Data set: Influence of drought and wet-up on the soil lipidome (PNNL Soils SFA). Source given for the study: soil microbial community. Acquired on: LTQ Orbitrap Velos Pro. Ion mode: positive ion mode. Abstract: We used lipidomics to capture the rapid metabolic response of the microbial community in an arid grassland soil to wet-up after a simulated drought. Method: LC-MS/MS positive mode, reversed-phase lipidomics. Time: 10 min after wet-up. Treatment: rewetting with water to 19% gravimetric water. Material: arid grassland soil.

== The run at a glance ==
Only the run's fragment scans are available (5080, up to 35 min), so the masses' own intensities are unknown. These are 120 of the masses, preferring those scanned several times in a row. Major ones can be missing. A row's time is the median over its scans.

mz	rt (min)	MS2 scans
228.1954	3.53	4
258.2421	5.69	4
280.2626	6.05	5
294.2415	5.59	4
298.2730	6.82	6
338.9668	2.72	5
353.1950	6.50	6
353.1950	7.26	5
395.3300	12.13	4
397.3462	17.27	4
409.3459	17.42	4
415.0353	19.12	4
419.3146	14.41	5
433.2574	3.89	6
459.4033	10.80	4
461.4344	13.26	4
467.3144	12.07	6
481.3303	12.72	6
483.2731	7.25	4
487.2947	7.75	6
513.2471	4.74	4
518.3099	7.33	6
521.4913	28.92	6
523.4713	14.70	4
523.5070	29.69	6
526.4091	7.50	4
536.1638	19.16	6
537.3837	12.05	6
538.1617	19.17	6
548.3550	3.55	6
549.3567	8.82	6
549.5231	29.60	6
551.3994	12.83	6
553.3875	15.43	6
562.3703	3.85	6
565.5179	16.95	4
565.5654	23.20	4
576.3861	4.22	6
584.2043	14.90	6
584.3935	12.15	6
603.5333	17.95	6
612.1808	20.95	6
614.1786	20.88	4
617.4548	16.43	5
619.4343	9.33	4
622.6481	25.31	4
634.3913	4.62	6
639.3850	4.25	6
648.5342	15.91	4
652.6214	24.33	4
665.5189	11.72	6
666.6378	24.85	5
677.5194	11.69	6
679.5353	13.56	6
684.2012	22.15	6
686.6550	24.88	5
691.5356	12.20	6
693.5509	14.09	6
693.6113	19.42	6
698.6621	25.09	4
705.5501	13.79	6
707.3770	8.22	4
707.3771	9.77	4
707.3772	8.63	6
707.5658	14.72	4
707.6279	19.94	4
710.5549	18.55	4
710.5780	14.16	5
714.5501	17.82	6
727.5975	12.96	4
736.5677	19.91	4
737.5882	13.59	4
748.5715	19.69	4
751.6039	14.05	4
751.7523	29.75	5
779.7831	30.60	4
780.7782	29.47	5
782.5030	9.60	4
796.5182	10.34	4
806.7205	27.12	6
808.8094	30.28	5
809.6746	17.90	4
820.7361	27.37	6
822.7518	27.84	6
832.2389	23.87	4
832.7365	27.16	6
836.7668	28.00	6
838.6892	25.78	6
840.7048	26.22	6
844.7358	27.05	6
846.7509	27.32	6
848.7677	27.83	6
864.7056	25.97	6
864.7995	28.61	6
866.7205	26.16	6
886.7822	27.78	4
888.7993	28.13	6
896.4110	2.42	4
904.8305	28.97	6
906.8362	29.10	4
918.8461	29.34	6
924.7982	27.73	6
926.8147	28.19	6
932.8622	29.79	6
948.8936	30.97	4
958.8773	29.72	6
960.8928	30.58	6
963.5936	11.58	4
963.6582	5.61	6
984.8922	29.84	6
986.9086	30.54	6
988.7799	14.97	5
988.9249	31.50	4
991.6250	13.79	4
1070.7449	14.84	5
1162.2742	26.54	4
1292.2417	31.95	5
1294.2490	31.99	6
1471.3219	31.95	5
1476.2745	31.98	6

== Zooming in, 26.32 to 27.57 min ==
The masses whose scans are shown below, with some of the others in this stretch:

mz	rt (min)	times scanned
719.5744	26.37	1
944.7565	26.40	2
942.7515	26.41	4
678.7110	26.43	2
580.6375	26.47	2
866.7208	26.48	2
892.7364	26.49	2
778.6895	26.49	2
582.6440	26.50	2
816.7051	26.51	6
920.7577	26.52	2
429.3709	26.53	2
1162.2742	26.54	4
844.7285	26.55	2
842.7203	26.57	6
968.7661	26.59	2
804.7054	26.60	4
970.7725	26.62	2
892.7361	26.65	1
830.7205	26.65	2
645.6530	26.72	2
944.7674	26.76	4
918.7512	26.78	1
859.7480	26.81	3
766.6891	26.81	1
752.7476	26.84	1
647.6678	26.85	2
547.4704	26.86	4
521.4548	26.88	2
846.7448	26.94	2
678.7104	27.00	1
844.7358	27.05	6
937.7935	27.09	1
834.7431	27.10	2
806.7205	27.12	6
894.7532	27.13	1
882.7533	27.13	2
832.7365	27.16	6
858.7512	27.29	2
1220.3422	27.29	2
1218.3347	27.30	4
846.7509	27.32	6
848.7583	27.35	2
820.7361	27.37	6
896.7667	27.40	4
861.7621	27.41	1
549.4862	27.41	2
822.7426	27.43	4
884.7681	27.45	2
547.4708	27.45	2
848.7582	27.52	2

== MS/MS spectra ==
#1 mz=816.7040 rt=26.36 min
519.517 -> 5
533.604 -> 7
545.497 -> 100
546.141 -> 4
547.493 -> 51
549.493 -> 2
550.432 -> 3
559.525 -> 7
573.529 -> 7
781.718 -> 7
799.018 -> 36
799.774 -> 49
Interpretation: Tentative composition C51H94NO6+. This scan alone may not settle the call.

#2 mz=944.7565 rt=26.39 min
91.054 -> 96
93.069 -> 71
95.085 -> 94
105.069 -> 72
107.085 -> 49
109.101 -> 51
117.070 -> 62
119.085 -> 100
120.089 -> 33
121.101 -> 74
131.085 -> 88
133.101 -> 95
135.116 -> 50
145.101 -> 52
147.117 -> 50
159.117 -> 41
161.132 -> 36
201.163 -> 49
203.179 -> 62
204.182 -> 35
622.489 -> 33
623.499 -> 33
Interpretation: Tentative composition C61H100NO6+. The selected precursor is its M+2 isotope peak. Confidence 0.58.

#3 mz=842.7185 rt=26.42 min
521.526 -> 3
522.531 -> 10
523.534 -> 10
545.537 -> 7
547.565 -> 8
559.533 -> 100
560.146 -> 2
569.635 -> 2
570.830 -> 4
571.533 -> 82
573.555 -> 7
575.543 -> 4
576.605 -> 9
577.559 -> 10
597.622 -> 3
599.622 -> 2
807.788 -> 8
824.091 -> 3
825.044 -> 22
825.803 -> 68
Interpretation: Tentative composition C53H96NO6+. This scan alone may not settle the call. Confidence 0.88.
Peak assignments: 576.605 = C39H78NO+; 571.533 = C38H69NO2+•; 559.533 = C37H69NO2+•

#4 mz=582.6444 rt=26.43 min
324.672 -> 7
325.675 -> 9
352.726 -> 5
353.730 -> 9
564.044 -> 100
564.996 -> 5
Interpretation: Likely inorganic or metal-containing ion. This scan alone may not settle the call. Confidence 0.78.

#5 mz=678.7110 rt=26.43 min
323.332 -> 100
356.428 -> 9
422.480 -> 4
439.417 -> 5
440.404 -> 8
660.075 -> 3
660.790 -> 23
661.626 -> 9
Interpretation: Tentative composition C45H92NO2+. This scan alone may not settle the call.

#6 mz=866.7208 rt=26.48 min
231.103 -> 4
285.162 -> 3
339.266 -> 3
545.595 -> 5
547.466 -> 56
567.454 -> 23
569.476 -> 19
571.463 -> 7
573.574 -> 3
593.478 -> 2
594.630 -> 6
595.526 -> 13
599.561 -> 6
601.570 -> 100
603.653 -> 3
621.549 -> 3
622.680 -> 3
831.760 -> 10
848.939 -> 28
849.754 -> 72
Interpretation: Ion C55H96NO6+, likely [M+NH4]+ of C55H92O6; structure open. Some main peaks are unassigned, so the spectrum may be mixed.

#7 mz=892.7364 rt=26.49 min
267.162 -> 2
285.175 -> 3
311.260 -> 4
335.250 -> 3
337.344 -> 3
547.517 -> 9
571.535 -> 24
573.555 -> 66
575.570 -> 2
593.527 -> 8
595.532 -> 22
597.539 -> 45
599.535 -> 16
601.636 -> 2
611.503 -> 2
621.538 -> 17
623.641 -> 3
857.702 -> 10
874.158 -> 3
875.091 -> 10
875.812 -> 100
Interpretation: Tentative composition C57H98NO6+.

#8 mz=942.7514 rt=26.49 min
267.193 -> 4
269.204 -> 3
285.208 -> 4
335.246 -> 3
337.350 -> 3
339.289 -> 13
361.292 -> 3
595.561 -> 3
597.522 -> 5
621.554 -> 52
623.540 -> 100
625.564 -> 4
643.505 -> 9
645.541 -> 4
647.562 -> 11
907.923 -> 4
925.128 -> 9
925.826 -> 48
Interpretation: Tentative composition C61H100NO6+.
Peak assignments: 643.505 = C44H67O3+; 623.540 = C42H71O3+; 597.522 = C40H69O3+; 339.289 = C21H39O3+

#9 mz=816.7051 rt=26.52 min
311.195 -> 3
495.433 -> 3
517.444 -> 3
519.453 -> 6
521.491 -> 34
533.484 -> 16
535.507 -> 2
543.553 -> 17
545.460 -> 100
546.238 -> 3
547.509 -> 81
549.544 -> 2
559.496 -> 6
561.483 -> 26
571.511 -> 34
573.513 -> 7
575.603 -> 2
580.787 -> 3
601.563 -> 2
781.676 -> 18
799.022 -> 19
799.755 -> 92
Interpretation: Tentative composition C51H94NO6+.

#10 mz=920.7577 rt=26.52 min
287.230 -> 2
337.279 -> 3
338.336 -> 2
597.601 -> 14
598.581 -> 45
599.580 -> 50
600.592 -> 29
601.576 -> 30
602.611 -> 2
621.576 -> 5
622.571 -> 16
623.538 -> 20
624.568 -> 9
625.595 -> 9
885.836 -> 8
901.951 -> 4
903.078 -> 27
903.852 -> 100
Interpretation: Tentative composition C59H100NO6+. The selected precursor is its M+2 isotope peak.

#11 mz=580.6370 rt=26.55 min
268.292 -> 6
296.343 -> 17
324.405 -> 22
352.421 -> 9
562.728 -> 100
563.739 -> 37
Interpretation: Likely inorganic or metal-containing ion. This scan alone may not settle the call. Confidence 0.78.

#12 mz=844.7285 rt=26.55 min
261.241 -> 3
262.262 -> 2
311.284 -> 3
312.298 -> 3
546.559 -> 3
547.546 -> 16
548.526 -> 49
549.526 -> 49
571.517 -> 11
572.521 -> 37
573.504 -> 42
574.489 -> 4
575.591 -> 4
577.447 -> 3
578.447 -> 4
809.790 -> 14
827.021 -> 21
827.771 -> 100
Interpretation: Ion formula C53H96NO6+; adduct and structure open. The selected precursor is its M+2 isotope peak.

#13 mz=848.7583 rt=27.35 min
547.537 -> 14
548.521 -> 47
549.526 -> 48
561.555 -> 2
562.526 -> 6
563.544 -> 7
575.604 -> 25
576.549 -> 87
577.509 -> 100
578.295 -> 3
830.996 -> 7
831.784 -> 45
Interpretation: Tentative composition C53H100NO6+. The selected precursor is its M+2 isotope peak.

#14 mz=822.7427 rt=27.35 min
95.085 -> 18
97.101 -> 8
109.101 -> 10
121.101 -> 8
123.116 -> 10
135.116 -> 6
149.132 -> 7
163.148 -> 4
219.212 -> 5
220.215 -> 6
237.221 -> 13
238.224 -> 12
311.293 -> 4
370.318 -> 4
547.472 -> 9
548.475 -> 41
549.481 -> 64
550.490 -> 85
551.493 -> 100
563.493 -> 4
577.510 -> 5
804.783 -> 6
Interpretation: Small ions: 149.132 C11H17+, 135.116 C10H15+, 123.116 C9H15+, 121.101 C9H13+, 109.101 C8H13+, 97.101 C7H13+, 95.085 C7H11+.

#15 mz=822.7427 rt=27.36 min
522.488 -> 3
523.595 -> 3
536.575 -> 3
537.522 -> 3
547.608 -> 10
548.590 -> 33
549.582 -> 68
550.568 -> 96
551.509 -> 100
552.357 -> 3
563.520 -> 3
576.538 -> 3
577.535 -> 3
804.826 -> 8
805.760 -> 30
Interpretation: Tentative composition C51H98NO6+. The selected precursor is its M+2 isotope peak.

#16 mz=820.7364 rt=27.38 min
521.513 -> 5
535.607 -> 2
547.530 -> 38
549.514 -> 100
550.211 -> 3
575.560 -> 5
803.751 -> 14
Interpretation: Tentative composition C51H98NO6+. This scan alone may not settle the call.

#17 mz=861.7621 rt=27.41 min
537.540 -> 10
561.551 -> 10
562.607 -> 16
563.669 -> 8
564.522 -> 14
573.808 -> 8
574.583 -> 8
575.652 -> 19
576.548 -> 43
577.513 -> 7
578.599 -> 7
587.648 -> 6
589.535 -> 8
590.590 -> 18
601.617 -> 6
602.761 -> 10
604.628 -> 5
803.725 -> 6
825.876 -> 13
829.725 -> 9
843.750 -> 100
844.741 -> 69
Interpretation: Tentative composition C53H101N2O6+. This ion alone may not settle the call. Confidence 0.70.
Peak assignments: 843.750 = C53H99N2O5+; 587.648 = C42H83+; 577.513 = C32H69N2O6+; 537.540 = C39H69+

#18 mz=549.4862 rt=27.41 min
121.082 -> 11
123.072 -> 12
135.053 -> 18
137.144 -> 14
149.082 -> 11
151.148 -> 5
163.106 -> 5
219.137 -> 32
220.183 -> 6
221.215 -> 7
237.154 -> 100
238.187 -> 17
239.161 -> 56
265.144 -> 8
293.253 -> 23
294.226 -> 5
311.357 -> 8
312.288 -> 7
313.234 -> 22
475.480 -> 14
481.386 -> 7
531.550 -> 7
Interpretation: Ion formula C35H65O4+; adduct and structure open. This scan alone may not settle the call.

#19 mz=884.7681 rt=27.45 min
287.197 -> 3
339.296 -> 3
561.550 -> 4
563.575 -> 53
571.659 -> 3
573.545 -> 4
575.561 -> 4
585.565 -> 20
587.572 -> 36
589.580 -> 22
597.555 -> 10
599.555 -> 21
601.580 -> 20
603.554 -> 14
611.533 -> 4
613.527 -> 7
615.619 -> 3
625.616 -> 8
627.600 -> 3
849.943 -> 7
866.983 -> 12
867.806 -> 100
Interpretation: Ion formula C56H102NO6+; adduct and structure open.

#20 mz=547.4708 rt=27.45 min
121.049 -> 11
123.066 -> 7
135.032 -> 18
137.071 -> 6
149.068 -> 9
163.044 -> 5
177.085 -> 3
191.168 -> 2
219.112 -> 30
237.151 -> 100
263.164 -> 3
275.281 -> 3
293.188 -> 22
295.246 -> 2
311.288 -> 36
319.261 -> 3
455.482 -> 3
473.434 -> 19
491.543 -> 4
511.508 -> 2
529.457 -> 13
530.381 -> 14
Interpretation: Ion formula C35H63O4+; adduct and structure open. This scan alone may not settle the call.

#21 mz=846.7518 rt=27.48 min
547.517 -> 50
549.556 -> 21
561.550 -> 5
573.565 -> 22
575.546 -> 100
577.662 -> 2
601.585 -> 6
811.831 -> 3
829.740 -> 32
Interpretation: Tentative composition C53H100NO6+.

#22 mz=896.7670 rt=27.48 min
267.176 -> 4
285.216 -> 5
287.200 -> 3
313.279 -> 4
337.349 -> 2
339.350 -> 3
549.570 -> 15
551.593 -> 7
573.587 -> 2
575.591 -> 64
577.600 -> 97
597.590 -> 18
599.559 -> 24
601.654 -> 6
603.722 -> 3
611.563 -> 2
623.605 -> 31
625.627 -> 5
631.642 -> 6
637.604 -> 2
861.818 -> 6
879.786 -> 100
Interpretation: Tentative composition C57H102NO6+.

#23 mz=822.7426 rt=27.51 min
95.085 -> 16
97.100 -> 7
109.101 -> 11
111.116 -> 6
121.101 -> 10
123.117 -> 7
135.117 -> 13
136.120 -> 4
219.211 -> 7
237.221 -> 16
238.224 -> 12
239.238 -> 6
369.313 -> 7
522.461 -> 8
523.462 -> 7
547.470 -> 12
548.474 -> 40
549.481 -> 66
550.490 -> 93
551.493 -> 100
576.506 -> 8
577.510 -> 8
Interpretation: Tentative composition C51H98NO6+. The selected precursor is its M+2 isotope peak.

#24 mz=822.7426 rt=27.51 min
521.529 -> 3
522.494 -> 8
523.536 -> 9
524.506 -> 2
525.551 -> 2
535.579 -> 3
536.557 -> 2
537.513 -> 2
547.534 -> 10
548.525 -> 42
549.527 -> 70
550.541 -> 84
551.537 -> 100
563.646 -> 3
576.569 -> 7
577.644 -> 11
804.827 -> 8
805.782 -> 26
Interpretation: Tentative composition C51H98NO6+. The selected precursor is its M+2 isotope peak.

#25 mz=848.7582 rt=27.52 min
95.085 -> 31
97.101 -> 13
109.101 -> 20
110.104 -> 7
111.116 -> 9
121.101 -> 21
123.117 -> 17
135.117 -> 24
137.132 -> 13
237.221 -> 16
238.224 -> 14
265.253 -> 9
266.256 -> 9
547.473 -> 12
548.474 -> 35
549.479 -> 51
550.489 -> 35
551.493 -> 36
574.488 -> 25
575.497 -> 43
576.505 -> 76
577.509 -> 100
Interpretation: Tentative composition C53H100NO6+. The selected precursor is its M+2 isotope peak.

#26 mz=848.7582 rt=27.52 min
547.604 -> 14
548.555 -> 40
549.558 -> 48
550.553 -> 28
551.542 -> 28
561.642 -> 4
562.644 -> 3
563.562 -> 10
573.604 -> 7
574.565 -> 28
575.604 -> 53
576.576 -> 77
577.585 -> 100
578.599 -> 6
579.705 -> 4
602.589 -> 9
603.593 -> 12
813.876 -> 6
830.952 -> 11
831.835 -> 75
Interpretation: Ion formula C53H100NO6+; adduct and structure open. The selected precursor is its M+2 isotope peak.

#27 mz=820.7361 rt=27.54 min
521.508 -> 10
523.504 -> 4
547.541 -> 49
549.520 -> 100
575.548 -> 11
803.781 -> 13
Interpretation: Tentative composition C51H98NO6+. This scan alone may not settle the call.

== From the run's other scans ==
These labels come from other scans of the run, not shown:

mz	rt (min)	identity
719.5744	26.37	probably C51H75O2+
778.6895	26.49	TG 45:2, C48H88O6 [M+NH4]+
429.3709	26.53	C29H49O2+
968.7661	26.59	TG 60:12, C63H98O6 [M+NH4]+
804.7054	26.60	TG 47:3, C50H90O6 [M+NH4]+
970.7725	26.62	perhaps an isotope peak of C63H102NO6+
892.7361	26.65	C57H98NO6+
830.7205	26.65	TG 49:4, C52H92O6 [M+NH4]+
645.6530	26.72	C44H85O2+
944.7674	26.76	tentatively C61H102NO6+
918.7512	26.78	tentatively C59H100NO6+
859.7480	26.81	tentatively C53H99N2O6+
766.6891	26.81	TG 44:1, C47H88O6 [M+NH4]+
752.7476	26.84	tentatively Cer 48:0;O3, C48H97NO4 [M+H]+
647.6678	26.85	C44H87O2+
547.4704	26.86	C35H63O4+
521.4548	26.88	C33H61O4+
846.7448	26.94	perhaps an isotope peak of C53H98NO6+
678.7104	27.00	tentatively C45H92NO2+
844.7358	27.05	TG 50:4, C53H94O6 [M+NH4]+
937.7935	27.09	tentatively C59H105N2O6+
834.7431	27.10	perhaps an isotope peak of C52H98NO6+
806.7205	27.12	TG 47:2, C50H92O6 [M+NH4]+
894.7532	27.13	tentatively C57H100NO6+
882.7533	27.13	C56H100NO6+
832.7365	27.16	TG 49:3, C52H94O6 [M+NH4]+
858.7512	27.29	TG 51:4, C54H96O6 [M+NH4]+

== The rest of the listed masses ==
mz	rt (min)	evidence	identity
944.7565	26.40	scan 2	perhaps an isotope peak of C61H100NO6+
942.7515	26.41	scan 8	tentatively C61H100NO6+
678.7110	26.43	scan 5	tentatively C45H92NO2+
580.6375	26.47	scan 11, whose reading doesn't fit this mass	unknown
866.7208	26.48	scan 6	probably C55H92O6 [M+NH4]+ (the spectrum may be mixed)
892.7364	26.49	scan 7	tentatively C57H98NO6+
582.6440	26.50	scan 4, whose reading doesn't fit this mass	unknown
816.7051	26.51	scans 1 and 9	tentatively C51H94NO6+
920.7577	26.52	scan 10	perhaps an isotope peak of C59H100NO6+
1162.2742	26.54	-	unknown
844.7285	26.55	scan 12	perhaps an isotope peak of C53H96NO6+
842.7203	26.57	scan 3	tentatively C53H96NO6+
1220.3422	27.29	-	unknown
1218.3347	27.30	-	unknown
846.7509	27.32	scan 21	tentatively C53H100NO6+
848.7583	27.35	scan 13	perhaps an isotope peak of C53H100NO6+
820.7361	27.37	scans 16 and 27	tentatively C51H98NO6+
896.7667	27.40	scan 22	tentatively C57H102NO6+
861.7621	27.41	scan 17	tentatively C53H101N2O6+
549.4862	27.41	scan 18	probably C35H65O4+
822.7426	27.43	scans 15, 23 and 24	perhaps an isotope peak of C51H98NO6+
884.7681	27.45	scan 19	probably C56H102NO6+
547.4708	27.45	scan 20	probably C35H63O4+
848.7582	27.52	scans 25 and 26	perhaps an isotope peak of C53H100NO6+